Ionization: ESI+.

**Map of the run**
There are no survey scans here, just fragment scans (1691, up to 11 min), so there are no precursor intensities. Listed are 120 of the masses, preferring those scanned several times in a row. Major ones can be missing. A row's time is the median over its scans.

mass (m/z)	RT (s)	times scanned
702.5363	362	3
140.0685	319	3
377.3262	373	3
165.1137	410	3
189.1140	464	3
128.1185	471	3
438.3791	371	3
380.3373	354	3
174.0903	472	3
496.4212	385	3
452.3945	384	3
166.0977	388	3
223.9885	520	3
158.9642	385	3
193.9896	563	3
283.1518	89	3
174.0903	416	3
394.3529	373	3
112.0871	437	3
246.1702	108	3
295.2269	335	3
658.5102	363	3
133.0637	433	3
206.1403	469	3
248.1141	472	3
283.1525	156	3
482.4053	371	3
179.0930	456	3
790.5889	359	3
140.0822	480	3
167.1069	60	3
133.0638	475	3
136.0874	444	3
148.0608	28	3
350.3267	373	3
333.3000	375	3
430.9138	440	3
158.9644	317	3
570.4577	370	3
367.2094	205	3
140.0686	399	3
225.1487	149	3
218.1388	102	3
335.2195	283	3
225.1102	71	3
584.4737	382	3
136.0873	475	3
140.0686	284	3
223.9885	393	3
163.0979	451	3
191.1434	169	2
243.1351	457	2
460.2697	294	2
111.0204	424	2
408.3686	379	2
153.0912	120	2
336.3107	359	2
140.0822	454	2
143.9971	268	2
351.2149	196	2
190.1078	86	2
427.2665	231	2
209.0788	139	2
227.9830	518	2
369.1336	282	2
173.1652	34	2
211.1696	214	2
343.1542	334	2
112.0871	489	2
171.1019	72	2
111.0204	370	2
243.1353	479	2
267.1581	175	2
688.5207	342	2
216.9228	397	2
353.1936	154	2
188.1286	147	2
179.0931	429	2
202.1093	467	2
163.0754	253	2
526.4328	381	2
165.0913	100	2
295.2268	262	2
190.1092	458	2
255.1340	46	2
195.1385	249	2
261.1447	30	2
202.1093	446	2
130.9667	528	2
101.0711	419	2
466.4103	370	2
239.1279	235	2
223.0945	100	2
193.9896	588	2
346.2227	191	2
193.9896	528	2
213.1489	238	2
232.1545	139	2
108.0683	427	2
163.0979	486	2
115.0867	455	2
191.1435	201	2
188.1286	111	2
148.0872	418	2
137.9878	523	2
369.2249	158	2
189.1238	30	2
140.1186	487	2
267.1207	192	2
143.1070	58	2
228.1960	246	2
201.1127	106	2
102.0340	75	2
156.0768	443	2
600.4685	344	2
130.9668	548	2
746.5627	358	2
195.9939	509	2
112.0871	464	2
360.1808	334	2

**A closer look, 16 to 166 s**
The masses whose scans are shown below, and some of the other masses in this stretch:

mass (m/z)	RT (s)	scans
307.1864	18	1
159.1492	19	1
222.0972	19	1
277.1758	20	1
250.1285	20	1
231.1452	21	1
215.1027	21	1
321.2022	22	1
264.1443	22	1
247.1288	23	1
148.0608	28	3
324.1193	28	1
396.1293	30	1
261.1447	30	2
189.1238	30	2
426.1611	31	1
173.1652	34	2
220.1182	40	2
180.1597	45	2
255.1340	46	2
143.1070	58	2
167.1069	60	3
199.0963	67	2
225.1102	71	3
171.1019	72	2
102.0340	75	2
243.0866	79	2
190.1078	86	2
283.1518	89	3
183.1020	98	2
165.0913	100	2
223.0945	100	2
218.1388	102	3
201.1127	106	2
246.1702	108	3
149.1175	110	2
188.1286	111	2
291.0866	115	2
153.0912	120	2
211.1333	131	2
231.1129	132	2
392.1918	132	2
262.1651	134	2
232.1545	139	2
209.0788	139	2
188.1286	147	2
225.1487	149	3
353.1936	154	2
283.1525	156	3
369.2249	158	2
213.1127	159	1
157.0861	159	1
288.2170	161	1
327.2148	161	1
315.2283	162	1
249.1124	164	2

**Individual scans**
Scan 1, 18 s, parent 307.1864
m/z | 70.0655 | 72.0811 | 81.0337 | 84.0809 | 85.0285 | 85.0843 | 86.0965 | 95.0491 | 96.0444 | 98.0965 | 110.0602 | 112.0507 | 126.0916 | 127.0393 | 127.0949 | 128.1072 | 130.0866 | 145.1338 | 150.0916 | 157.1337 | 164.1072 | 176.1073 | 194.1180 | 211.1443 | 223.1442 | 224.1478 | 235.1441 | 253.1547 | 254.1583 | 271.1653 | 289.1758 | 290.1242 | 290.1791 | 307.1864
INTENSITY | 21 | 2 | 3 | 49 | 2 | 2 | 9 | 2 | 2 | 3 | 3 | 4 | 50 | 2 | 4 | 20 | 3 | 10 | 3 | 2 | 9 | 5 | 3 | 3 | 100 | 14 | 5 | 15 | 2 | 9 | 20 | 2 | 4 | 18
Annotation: Likely formula C13H26N2O6 ([M+H]+, ion C13H27N2O6+). Class: Organooxygen compounds.
Candidates for C13H26N2O6 [M+H]+, with the chance of each:
  CC(=O)NCCCCCNCC(=O)C(O)C(O)C(O)CO (in silico), p=0.18
  CC(=O)NCCCCCNCC1(O)OC(CO)C(O)C1O (in silico), p=0.03
  something else, p=0.79
Fragment ions:
  70.0655 C4H8N+
  84.0809 C5H10N+
  86.0965 C5H12N+
  126.0916 C7H12NO+
  128.1072 C7H14NO+
  145.1338 C7H17N2O+
  164.1072 C10H14NO+
  176.1073 C11H14NO+
  223.1442 C12H19N2O2+
  235.1441 C13H19N2O2+
  253.1547 C13H21N2O3+ (3 H2O lost)
  271.1653 C13H23N2O4+ (2 H2O lost)
  289.1758 C13H25N2O5+ (H2O lost)
  307.1864 precursor

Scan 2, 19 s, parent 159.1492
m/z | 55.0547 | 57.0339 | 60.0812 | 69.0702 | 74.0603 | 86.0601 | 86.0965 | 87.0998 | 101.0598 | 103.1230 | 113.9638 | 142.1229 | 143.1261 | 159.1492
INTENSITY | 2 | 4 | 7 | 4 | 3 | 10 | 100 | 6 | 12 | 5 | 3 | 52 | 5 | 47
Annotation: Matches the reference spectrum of C3:0 Cadaverine. Formula C8H18N2O, ion [M+H]+, structure CCC(=O)NCCCCCN.
Fragment ions:
  57.0339 C3H5O+
  60.0812 C3H10N+ (C5H9NO lost)
  69.0702 C5H9+ (C3H10N2O lost)
  74.0603 C3H8NO+ (C5H11N lost)
  86.0601 C4H8NO+ (piece *CNC(=O)CC)
  86.0965 C5H12N+ (piece *CCCCCN)
  103.1230 C5H15N2+ (piece *NCCCCCN)
  142.1229 C8H16NO+ (NH3 lost)
  159.1492 precursor

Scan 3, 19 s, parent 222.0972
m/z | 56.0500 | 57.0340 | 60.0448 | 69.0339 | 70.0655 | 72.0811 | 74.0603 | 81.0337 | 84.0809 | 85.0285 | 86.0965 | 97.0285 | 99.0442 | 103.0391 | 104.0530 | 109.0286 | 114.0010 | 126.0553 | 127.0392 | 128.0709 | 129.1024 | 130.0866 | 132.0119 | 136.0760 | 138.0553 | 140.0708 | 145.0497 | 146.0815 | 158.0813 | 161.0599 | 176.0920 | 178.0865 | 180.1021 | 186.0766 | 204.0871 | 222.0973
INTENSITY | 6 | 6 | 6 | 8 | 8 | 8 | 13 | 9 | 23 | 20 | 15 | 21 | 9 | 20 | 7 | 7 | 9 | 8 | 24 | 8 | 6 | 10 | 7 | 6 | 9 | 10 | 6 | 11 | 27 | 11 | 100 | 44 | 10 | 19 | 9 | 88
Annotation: Likely formula C8H15NO6 ([M+H]+, ion C8H16NO6+).
Fragment ions:
  56.0500 C3H6N+
  57.0340 C3H5O+
  60.0448 C2H6NO+
  69.0339 C4H5O+
  70.0655 C4H8N+
  72.0811 C4H10N+
  74.0603 C3H8NO+
  81.0337 C5H5O+
  84.0809 C5H10N+
  85.0285 C4H5O2+
  86.0965 C5H12N+
  97.0285 C5H5O2+
  99.0442 C5H7O2+
  103.0391 C4H7O3+
  109.0286 C6H5O2+
  126.0553 C6H8NO2+
  127.0392 C6H7O3+
  128.0709 C6H10NO2+ (C2H6O4 lost)
  130.0866 C6H12NO2+ (C2H4O4 lost)
  138.0553 C7H8NO2+
  140.0708 C7H10NO2+
  145.0497 C6H9O4+ (C2H7NO2 lost)
  146.0815 C6H12NO3+ (C2H4O3 lost)
  158.0813 C7H12NO3+ (CH2O2 + H2O lost)
  176.0920 C7H14NO4+ (CH2O2 lost)
  186.0766 C8H12NO4+ (2 H2O lost)
  204.0871 C8H14NO5+ (H2O lost)
  222.0973 precursor

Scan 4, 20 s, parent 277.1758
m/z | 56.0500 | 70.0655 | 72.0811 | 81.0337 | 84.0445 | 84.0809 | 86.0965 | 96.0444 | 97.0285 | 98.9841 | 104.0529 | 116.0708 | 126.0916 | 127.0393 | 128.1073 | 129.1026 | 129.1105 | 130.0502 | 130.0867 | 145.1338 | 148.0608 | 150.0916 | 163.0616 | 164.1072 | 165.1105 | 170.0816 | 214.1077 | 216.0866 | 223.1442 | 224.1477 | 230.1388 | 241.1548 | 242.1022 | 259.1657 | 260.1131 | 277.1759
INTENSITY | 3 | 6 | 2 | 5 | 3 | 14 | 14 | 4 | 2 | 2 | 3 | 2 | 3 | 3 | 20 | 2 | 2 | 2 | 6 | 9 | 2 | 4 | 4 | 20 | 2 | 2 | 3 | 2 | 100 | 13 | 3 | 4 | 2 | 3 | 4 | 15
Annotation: Likely formula C12H24N2O5 ([M+H]+, ion C12H25N2O5+). Class: Organooxygen compounds.
Candidates for C12H24N2O5 [M+H]+, with the chance of each:
  CC(=O)NCCCCCNCC(=O)C(O)C(O)CO (in silico), p=0.15
  CC(=O)NCCCCCNCC1(O)OCC(O)C1O (in silico), p=0.05
  something else, p=0.80
Fragment ions:
  70.0655 C4H8N+
  81.0337 C5H5O+
  84.0809 C5H10N+
  86.0965 C5H12N+
  96.0444 C5H6NO+
  128.1073 C7H14NO+
  130.0867 C6H12NO2+
  145.1338 C7H17N2O+
  150.0916 C9H12NO+
  164.1072 C10H14NO+
  223.1442 C12H19N2O2+ (3 H2O lost)
  241.1548 C12H21N2O3+ (2 H2O lost)
  277.1759 precursor

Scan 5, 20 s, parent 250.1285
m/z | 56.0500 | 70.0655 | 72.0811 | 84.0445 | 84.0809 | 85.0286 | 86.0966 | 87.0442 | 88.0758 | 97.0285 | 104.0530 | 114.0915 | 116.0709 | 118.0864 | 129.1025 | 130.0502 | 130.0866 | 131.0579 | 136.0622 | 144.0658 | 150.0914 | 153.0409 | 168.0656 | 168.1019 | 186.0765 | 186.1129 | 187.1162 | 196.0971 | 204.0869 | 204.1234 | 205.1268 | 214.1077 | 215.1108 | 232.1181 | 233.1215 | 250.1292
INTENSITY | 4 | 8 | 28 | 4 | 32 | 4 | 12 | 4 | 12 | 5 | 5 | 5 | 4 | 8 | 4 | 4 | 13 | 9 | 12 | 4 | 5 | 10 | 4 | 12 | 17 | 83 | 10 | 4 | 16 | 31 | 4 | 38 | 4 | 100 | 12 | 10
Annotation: Likely formula C10H19NO6 ([M+H]+, ion C10H20NO6+). Class: Carboxylic acids and derivatives.
Candidates for C10H19NO6 [M+H]+, with the chance of each:
  CC(C)C(NCC1(O)OCC(O)C1O)C(=O)O (in silico), p=0.14
  CC(C)C(NCC(=O)C(O)C(O)CO)C(=O)O, p=0.13
  O=C(O)CCCCNCC1(O)OCC(O)C1O, p=0.04
  something else, p=0.69
Fragment ions:
  70.0655 C4H8N+
  72.0811 C4H10N+
  84.0445 C4H6NO+
  84.0809 C5H10N+
  85.0286 C4H5O2+
  86.0966 C5H12N+
  88.0758 C4H10NO+
  97.0285 C5H5O2+
  114.0915 C6H12NO+
  118.0864 C5H12NO2+
  130.0866 C6H12NO2+
  150.0914 C9H12NO+
  168.1019 C9H14NO2+
  186.0765 C8H12NO4+
  186.1129 C9H16NO3+ (CH2O2 + H2O lost)
  204.0869 C8H14NO5+ (C2H6O lost)
  204.1234 C9H18NO4+ (CH2O2 lost)
  214.1077 C10H16NO4+ (2 H2O lost)
  232.1181 C10H18NO5+ (H2O lost)
  250.1292 precursor

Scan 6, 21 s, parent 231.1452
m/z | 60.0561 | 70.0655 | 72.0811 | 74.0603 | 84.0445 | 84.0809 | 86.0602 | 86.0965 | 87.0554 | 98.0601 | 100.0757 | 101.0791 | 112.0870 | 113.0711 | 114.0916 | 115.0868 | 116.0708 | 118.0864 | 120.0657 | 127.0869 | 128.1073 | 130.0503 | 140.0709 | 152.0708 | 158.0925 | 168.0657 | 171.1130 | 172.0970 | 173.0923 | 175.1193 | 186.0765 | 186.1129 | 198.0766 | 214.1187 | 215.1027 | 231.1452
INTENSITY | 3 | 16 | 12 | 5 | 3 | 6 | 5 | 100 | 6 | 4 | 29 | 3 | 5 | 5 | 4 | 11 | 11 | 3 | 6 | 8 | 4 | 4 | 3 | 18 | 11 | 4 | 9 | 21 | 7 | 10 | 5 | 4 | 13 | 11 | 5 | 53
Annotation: Likely formula C9H18N4O3 ([M+H]+, ion C9H19N4O3+). Class: Carboxylic acids and derivatives.
Fragment ions:
  70.0655 C4H8N+
  72.0811 C4H10N+
  74.0603 C3H8NO+
  84.0809 C5H10N+
  86.0602 C4H8NO+
  86.0965 C5H12N+
  87.0554 C3H7N2O+
  100.0757 C5H10NO+
  112.0870 C5H10N3+
  113.0711 C5H9N2O+
  115.0868 C5H11N2O+
  116.0708 C5H10NO2+
  120.0657 C4H10NO3+
  127.0869 C6H11N2O+
  130.0503 C5H8NO3+
  152.0708 C8H10NO2+
  158.0925 C6H12N3O2+ (C3H7NO lost)
  171.1130 C8H15N2O2+ (CH4N2O lost)
  172.0970 C8H14NO3+ (CH5N3 lost)
  173.0923 C7H13N2O3+ (C2H6N2 lost)
  175.1193 C6H15N4O2+ (C3H4O lost)
  214.1187 C9H16N3O3+ (NH3 lost)
  231.1452 precursor

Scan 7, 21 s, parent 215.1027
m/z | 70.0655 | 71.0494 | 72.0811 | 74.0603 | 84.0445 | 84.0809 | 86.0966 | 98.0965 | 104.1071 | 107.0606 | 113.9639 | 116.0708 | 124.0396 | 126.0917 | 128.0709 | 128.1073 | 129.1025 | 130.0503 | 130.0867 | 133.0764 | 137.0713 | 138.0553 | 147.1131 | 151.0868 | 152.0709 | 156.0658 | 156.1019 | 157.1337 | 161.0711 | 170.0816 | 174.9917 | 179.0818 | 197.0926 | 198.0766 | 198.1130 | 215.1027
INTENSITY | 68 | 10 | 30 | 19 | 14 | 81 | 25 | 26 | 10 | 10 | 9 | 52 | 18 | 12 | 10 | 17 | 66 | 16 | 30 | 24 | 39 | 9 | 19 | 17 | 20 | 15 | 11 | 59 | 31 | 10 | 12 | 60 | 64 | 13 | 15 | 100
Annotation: Likely formula C9H14N2O4 ([M+H]+, ion C9H15N2O4+). Class: Carboxylic acids and derivatives.
Fragment ions:
  70.0655 C4H8N+
  71.0494 C4H7O+
  72.0811 C4H10N+
  74.0603 C3H8NO+
  84.0445 C4H6NO+
  84.0809 C5H10N+
  86.0966 C5H12N+
  98.0965 C6H12N+
  107.0606 C6H7N2+
  116.0708 C5H10NO2+ (C4H5NO2 lost)
  124.0396 C6H6NO2+ (C3H9NO2 lost)
  126.0917 C7H12NO+ (C2H3NO3 lost)
  128.0709 C6H10NO2+ (C3H5NO2 lost)
  128.1073 C7H14NO+ (C2HNO3 lost)
  129.1025 C6H13N2O+ (C3H2O3 lost)
  130.0503 C5H8NO3+ (C4H7NO lost)
  130.0867 C6H12NO2+ (C3H3NO2 lost)
  133.0764 C8H9N2+
  137.0713 C7H9N2O+ (C2H6O3 lost)
  138.0553 C7H8NO2+ (C2H7NO2 lost)
  151.0868 C8H11N2O+ (CH2O2 + H2O lost)
  152.0709 C8H10NO2+ (CH5NO2 lost)
  156.0658 C7H10NO3+ (C2H5NO lost)
  156.1019 C8H14NO2+ (CHNO2 lost)
  161.0711 C9H9N2O+ (3 H2O lost)
  170.0816 C8H12NO3+ (CH3NO lost)
  179.0818 C9H11N2O2+ (2 H2O lost)
  197.0926 C9H13N2O3+ (H2O lost)
  198.0766 C9H12NO4+ (NH3 lost)
  215.1027 precursor

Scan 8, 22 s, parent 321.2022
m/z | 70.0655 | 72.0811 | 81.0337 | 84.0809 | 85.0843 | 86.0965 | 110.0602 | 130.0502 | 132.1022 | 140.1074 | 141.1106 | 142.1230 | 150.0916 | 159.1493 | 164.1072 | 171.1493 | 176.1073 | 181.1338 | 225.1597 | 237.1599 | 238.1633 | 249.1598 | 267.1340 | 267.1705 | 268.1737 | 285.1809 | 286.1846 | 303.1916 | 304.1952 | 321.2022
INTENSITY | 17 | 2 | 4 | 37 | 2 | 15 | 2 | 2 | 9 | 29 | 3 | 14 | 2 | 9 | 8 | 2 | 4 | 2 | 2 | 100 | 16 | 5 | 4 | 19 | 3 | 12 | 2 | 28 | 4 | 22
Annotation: Likely formula C14H28N2O6 ([M+H]+, ion C14H29N2O6+).
Candidates for C14H28N2O6 [M+H]+, with the chance of each:
  CCC(=O)NCCCCCNCC(=O)C(O)C(O)C(O)CO (in silico), p=0.20
  something else, p=0.80
Fragment ions:
  70.0655 C4H8N+
  81.0337 C5H5O+
  84.0809 C5H10N+
  86.0965 C5H12N+
  132.1022 C6H14NO2+
  140.1074 C8H14NO+
  142.1230 C8H16NO+
  159.1493 C8H19N2O+
  164.1072 C10H14NO+
  176.1073 C11H14NO+
  237.1599 C13H21N2O2+
  249.1598 C14H21N2O2+
  267.1705 C14H23N2O3+ (3 H2O lost)
  285.1809 C14H25N2O4+ (2 H2O lost)
  303.1916 C14H27N2O5+ (H2O lost)
  321.2022 precursor

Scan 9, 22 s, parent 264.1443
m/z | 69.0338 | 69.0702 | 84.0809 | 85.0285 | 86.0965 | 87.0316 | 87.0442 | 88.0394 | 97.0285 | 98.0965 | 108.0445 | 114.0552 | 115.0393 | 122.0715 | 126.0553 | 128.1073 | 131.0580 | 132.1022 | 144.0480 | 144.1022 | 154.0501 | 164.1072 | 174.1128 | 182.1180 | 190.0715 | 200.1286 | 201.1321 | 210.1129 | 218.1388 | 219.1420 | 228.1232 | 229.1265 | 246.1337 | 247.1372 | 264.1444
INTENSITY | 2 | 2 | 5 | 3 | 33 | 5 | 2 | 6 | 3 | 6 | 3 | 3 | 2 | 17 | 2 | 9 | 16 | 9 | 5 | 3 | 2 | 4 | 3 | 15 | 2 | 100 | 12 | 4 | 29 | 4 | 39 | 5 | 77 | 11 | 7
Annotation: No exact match. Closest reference: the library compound, CC(C)(C)C(N)C(=O)OCC(=O)C(O)C(O)C(O)CO ([M+H]+ 294.1547), shifted by -30.0106 (-CH2O). That gives C11H21NO6 ([M+H]+). The formula is firmer than the structure.
Fragment ions:
  69.0702 C5H9+
  84.0809 C5H10N+
  85.0285 C4H5O2+
  86.0965 C5H12N+
  97.0285 C5H5O2+
  98.0965 C6H12N+
  126.0553 C6H8NO2+
  128.1073 C7H14NO+
  132.1022 C6H14NO2+
  144.1022 C7H14NO2+
  164.1072 C10H14NO+
  182.1180 C10H16NO2+
  200.1286 C10H18NO3+ (CH2O2 + H2O lost)
  210.1129 C11H16NO3+ (3 H2O lost)
  218.1388 C10H20NO4+ (CH2O2 lost)
  228.1232 C11H18NO4+ (2 H2O lost)
  246.1337 C11H20NO5+ (H2O lost)
  264.1444 precursor

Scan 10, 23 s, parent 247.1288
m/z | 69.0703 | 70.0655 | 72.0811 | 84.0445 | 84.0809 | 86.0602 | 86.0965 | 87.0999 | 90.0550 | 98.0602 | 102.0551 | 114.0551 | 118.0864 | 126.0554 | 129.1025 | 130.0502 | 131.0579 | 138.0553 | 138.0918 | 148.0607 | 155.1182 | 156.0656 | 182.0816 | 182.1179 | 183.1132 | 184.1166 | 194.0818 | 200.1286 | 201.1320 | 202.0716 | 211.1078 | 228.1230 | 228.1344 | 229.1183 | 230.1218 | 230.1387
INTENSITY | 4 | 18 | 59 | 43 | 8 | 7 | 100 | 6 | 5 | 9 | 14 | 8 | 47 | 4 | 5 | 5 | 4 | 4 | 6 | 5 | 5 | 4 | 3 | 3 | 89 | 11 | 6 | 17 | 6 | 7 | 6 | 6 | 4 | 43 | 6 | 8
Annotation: Likely formula C10H18N2O5 ([M+H]+, ion C10H19N2O5+).
Candidates for C10H18N2O5 [M+H]+, with the chance of each:
  H-glu-val-oh, CC(C)C(NC(=O)C(N)CCC(=O)O)C(=O)O, p=0.49
  gamma-glutamylvaline, CC(C)C(NC(=O)CCC(N)C(=O)O)C(=O)O, p=0.09
  something else, p=0.42
Fragment ions:
  69.0703 C5H9+
  70.0655 C4H8N+
  72.0811 C4H10N+
  84.0445 C4H6NO+
  84.0809 C5H10N+
  86.0602 C4H8NO+
  86.0965 C5H12N+
  90.0550 C3H8NO2+
  98.0602 C5H8NO+
  102.0551 C4H8NO2+
  114.0551 C5H8NO2+
  118.0864 C5H12NO2+
  129.1025 C6H13N2O+
  130.0502 C5H8NO3+
  138.0918 C8H12NO+
  148.0607 C5H10NO4+ (C5H9NO lost)
  155.1182 C8H15N2O+ (C2H4O4 lost)
  156.0656 C7H10NO3+ (C3H9NO2 lost)
  183.1132 C9H15N2O2+ (CH2O2 + H2O lost)
  194.0818 C10H12NO3+ (2 H2O + NH3 lost)
  202.0716 C8H12NO5+ (C2H7N lost)
  211.1078 C10H15N2O3+ (2 H2O lost)
  229.1183 C10H17N2O4+ (H2O lost)

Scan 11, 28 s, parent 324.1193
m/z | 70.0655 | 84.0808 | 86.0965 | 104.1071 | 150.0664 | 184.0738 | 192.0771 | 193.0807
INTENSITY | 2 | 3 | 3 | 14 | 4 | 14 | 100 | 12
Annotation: Formula C14H17N3O6 ([M+H]+), rings plus double bonds: 8. No structure assigned.
Fragment ions:
  150.0664 C7H8N3O+
  192.0771 C9H10N3O2+

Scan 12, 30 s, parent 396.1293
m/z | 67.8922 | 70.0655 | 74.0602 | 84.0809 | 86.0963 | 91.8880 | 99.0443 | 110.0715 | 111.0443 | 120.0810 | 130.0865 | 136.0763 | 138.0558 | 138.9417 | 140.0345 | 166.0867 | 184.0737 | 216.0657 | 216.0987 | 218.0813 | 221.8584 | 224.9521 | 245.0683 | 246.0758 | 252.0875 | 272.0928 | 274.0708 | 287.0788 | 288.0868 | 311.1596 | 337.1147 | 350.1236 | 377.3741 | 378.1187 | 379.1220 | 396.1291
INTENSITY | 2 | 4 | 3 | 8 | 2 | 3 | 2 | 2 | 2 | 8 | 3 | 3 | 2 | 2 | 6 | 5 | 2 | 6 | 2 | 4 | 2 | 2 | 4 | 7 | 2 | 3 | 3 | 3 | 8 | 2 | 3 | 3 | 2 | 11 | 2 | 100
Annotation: Likely formula C18H21NO9 ([M+H]+, ion C18H22NO9+).
Fragment ions:
  70.0655 C4H8N+
  74.0602 C3H8NO+
  84.0809 C5H10N+
  86.0963 C5H12N+
  99.0443 C5H7O2+
  111.0443 C6H7O2+
  120.0810 C8H10N+
  130.0865 C6H12NO2+
  136.0763 C8H10NO+
  138.0558 C7H8NO2+
  140.0345 C6H6NO3+
  166.0867 C9H12NO2+
  216.0657 C12H10NO3+
  218.0813 C12H12NO3+
  245.0683 C13H11NO4+•
  246.0758 C13H12NO4+
  252.0875 C12H14NO5+
  272.0928 C15H14NO4+
  274.0708 C14H12NO5+
  287.0788 C15H13NO5+•
  288.0868 C15H14NO5+
  350.1236 C17H20NO7+ (CH2O2 lost)
  378.1187 C18H20NO8+ (H2O lost)
  396.1291 precursor

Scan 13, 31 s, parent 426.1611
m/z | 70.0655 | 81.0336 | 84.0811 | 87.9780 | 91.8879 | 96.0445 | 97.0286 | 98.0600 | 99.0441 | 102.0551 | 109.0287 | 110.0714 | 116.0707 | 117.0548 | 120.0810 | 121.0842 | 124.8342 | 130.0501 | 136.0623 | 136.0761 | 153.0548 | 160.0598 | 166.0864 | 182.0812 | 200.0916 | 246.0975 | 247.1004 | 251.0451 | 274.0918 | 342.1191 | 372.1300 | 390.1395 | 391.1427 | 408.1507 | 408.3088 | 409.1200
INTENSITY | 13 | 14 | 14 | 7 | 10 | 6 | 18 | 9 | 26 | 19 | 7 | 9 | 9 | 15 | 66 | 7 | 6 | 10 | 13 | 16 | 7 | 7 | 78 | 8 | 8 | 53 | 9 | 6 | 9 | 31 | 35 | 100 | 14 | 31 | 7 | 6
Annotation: Likely formula C16H27NO12 ([M+H]+, ion C16H28NO12+).
Fragment ions:
  70.0655 C4H8N+
  81.0336 C5H5O+
  84.0811 C5H10N+
  96.0445 C5H6NO+
  97.0286 C5H5O2+
  98.0600 C5H8NO+
  99.0441 C5H7O2+
  102.0551 C4H8NO2+
  109.0287 C6H5O2+
  116.0707 C5H10NO2+
  117.0548 C5H9O3+
  120.0810 C8H10N+
  130.0501 C5H8NO3+
  136.0761 C8H10NO+
  153.0548 C8H9O3+
  160.0598 C6H10NO4+
  166.0864 C9H12NO2+
  182.0812 C9H12NO3+
  200.0916 C9H14NO4+
  246.0975 C10H16NO6+
  274.0918 C11H16NO7+
  342.1191 C15H20NO8+
  372.1300 C16H22NO9+ (3 H2O lost)
  390.1395 C16H24NO10+ (2 H2O lost)
  408.1507 C16H26NO11+ (H2O lost)

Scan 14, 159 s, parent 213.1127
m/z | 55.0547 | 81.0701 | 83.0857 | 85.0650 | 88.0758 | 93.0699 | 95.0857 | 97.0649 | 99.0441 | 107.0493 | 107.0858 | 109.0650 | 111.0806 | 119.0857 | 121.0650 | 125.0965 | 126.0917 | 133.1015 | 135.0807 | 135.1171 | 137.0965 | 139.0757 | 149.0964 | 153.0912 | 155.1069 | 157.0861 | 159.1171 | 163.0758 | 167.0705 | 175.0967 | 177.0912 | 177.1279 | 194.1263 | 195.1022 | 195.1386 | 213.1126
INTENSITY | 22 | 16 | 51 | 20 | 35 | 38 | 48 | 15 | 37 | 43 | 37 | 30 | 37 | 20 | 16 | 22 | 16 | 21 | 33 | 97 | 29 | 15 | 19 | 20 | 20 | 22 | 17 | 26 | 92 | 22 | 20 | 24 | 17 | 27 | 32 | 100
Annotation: Likely formula C11H16O4 ([M+H]+, ion C11H17O4+).
Candidates for C11H16O4 [M+H]+, with the chance of each:
  4-(3-hydroxypropyl)-2,6-dimethoxyphenol, COc1cc(CCCO)cc(OC)c1O, p=0.14
  something else, p=0.86
Fragment ions:
  55.0547 C4H7+
  81.0701 C6H9+
  83.0857 C6H11+
  85.0650 C5H9O+
  93.0699 C7H9+
  95.0857 C7H11+
  97.0649 C6H9O+
  99.0441 C5H7O2+
  107.0493 C7H7O+
  107.0858 C8H11+
  109.0650 C7H9O+
  111.0806 C7H11O+
  119.0857 C9H11+ (C2H6O4 lost)
  121.0650 C8H9O+ (C3H8O3 lost)
  125.0965 C8H13O+ (C3H4O3 lost)
  133.1015 C10H13+ (CH4O4 lost)
  135.0807 C9H11O+ (C2H6O3 lost)
  135.1171 C10H15+ (CH2O4 lost)
  137.0965 C9H13O+ (C2H4O3 lost)
  139.0757 C8H11O2+ (C3H6O2 lost)
  149.0964 C10H13O+ (CH2O2 + H2O lost)
  153.0912 C9H13O2+ (C2H4O2 lost)
  155.1069 C9H15O2+ (C2H2O2 lost)
  157.0861 C8H13O3+ (C3H4O lost)
  163.0758 C10H11O2+
  167.0705 C9H11O3+ (C2H6O lost)
  175.0967 C8H15O4+ (C3H2 lost)
  177.0912 C11H13O2+ (2 H2O lost)
  195.1022 C11H15O3+ (H2O lost)
  213.1126 precursor

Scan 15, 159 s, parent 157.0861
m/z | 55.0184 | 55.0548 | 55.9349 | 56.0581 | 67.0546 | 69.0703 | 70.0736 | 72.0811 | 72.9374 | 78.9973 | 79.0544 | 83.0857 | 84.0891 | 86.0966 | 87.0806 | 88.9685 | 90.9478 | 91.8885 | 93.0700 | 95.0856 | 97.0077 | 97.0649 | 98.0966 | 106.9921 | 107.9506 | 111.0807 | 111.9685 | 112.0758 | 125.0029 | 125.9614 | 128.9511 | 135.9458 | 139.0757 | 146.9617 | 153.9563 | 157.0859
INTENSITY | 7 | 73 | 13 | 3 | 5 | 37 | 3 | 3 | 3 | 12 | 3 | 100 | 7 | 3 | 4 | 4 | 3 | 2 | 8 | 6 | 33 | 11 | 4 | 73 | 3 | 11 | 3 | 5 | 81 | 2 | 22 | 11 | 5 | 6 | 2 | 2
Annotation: Likely formula C8H12O3 ([M+H]+, ion C8H13O3+). Some main peaks are unassigned, so the spectrum may be mixed.

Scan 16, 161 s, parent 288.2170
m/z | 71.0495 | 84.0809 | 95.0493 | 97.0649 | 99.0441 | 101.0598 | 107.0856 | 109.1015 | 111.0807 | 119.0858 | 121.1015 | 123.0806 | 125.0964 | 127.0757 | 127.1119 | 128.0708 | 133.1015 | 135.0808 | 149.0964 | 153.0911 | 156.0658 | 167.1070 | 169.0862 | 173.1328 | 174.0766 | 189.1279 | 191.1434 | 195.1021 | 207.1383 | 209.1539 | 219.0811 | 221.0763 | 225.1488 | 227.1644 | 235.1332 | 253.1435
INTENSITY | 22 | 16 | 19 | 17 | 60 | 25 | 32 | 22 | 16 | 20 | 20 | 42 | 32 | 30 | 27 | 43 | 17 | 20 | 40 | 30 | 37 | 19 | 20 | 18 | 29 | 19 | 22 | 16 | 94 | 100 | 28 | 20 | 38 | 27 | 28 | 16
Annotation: Best ion formula, uncertain: C15H30NO4+.
Fragment ions:
  71.0495 C4H7O+
  84.0809 C5H10N+
  95.0493 C6H7O+
  97.0649 C6H9O+
  99.0441 C5H7O2+
  101.0598 C5H9O2+
  107.0856 C8H11+
  109.1015 C8H13+
  111.0807 C7H11O+
  119.0858 C9H11+
  121.1015 C9H13+
  123.0806 C8H11O+
  125.0964 C8H13O+
  127.0757 C7H11O2+
  127.1119 C8H15O+
  128.0708 C6H10NO2+
  133.1015 C10H13+
  135.0808 C9H11O+
  149.0964 C10H13O+
  153.0911 C9H13O2+
  156.0658 C7H10NO3+
  173.1328 C13H17+
  174.0766 C7H12NO4+
  189.1279 C13H17O+
  191.1434 C13H19O+
  207.1383 C13H19O2+
  209.1539 C13H21O2+
  225.1488 C13H21O3+
  227.1644 C13H23O3+ (C2H7NO lost)

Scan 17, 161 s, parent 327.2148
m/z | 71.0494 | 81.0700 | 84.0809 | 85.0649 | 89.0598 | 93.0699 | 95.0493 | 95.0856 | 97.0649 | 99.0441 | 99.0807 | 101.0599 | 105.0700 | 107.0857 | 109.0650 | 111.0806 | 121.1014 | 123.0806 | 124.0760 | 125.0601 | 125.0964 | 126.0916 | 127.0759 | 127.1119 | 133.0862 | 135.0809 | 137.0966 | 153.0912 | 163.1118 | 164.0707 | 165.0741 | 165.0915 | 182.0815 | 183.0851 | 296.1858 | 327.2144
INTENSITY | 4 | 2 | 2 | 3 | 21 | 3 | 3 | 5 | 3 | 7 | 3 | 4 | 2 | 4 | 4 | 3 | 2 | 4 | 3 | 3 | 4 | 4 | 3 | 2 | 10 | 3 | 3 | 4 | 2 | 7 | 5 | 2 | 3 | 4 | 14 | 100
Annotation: By mass alone: 163.1118 C11H15O+, 133.0862 C6H13O3+, 127.1119 C8H15O+, 127.0759 C7H11O2+, 126.0916 C7H12NO+, 125.0964 C8H13O+, 125.0601 C7H9O2+, 124.0760 C7H10NO+, 123.0806 C8H11O+, 121.1014 C9H13+, 111.0806 C7H11O+, 109.0650 C7H9O+, 107.0857 C8H11+, 105.0700 C8H9+, 101.0599 C5H9O2+, 99.0807 C6H11O+, 99.0441 C5H7O2+, 97.0649 C6H9O+, 95.0856 C7H11+, 95.0493 C6H7O+, 93.0699 C7H9+, 89.0598 C4H9O2+, 85.0649 C5H9O+, 84.0809 C5H10N+, 81.0700 C6H9+, 71.0494 C4H7O+. Commonly read as 133.0862 (polyethylene glycol unit), 89.0598 (polyethylene glycol unit), though other structures fit.

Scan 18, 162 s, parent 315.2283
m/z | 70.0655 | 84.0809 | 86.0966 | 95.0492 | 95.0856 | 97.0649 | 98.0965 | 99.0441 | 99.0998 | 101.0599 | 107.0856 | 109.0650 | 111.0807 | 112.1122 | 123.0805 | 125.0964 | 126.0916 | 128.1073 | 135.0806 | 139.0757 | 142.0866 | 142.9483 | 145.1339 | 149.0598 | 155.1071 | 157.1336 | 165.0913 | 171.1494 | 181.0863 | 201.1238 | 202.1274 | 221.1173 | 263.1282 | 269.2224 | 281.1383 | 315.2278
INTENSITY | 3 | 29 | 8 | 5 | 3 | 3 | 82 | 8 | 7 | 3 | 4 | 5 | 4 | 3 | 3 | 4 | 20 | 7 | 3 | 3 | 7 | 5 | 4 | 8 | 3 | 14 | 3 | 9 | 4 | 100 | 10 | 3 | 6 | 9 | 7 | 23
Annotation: Best ion formula, uncertain: C16H31N2O4+.
Fragment ions:
  84.0809 C5H10N+
  86.0966 C5H12N+
  95.0492 C6H7O+
  98.0965 C6H12N+
  99.0441 C5H7O2+
  107.0856 C8H11+
  109.0650 C7H9O+
  111.0807 C7H11O+
  126.0916 C7H12NO+
  128.1073 C7H14NO+
  142.0866 C7H12NO2+
  149.0598 C9H9O2+
  157.1336 C8H17N2O+
  171.1494 C9H19N2O+
  201.1238 C9H17N2O3+
  269.2224 C15H29N2O2+ (CH2O2 lost)
  315.2278 precursor

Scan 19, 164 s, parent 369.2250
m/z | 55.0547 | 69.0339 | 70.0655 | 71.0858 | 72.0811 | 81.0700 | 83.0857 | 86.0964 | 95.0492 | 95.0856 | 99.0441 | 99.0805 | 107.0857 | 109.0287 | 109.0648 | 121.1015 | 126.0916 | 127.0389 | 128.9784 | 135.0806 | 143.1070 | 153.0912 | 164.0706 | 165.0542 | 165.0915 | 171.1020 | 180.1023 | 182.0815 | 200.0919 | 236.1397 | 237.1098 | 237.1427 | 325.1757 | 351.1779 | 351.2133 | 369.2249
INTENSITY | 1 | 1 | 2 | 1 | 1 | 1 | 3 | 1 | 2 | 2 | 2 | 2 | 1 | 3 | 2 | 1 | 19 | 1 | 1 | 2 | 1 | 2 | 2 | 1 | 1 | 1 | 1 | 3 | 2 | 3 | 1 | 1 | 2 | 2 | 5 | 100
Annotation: Best ion formula, uncertain: C18H34NaO6+. A better scan would help confirm this.

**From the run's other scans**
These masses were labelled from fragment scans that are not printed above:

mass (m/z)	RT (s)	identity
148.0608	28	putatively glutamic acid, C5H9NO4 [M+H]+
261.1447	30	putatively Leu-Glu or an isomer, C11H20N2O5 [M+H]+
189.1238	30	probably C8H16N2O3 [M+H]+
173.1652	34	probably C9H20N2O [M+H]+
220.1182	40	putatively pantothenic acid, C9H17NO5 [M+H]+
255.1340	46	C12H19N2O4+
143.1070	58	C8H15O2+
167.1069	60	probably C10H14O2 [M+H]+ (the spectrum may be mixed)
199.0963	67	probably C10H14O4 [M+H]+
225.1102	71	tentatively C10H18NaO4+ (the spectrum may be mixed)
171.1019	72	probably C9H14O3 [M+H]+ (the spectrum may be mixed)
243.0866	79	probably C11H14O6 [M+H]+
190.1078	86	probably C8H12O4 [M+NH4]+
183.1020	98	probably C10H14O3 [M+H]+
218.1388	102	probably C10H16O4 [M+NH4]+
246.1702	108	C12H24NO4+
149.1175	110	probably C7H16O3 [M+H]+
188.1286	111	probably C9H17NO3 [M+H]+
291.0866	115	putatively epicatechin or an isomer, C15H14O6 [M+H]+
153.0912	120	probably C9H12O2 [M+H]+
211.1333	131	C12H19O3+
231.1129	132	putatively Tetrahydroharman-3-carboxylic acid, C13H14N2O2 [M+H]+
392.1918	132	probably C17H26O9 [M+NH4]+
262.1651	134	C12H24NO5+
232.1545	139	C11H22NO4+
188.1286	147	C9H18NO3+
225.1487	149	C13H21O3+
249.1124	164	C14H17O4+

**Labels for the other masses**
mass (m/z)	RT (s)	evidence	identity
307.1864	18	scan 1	probably C13H26N2O6 [M+H]+
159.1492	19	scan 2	putatively C3:0 Cadaverine, C8H18N2O [M+H]+
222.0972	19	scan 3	probably C8H15NO6 [M+H]+
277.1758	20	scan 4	probably C12H24N2O5 [M+H]+
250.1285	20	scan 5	probably C10H19NO6 [M+H]+
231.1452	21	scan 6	probably C9H18N4O3 [M+H]+
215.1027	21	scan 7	probably C9H14N2O4 [M+H]+
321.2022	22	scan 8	probably C14H28N2O6 [M+H]+
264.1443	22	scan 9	probably C11H21NO6 [M+H]+
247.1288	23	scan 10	probably C10H18N2O5 [M+H]+
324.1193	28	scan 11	probably C14H17N3O6 [M+H]+
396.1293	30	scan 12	probably C18H21NO9 [M+H]+
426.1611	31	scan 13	probably C16H27NO12 [M+H]+
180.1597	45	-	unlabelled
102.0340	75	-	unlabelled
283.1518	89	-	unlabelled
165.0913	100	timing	probably [M+H-H2O]+ of the molecule that gives 183.1020 (C10H14O3)
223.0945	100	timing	probably [M+Na]+ of the molecule that gives 218.1388 (C10H16O4)
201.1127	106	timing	probably [M+H]+ of the molecule that gives 218.1388 (C10H16O4)
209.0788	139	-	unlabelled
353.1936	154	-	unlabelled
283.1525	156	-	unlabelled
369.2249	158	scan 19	tentatively C18H34NaO6+
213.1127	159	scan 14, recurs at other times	probably C11H16O4 [M+H]+ (perhaps background, or a peak's tail)
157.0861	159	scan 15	probably C8H12O3 [M+H]+ (the spectrum may be mixed)
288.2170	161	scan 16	tentatively C15H30NO4+
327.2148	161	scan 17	unlabelled
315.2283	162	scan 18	tentatively C16H31N2O4+

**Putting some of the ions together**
- At 98 s, 2 masses probably come from one molecule, C10H14O3: 183.1020 [M+H]+ and 165.0913 [M+H-H2O]+.
- At 102 s, 3 masses probably come from one molecule, C10H16O4: 218.1388 [M+NH4]+, 201.1127 [M+H]+ and 223.0945 [M+Na]+.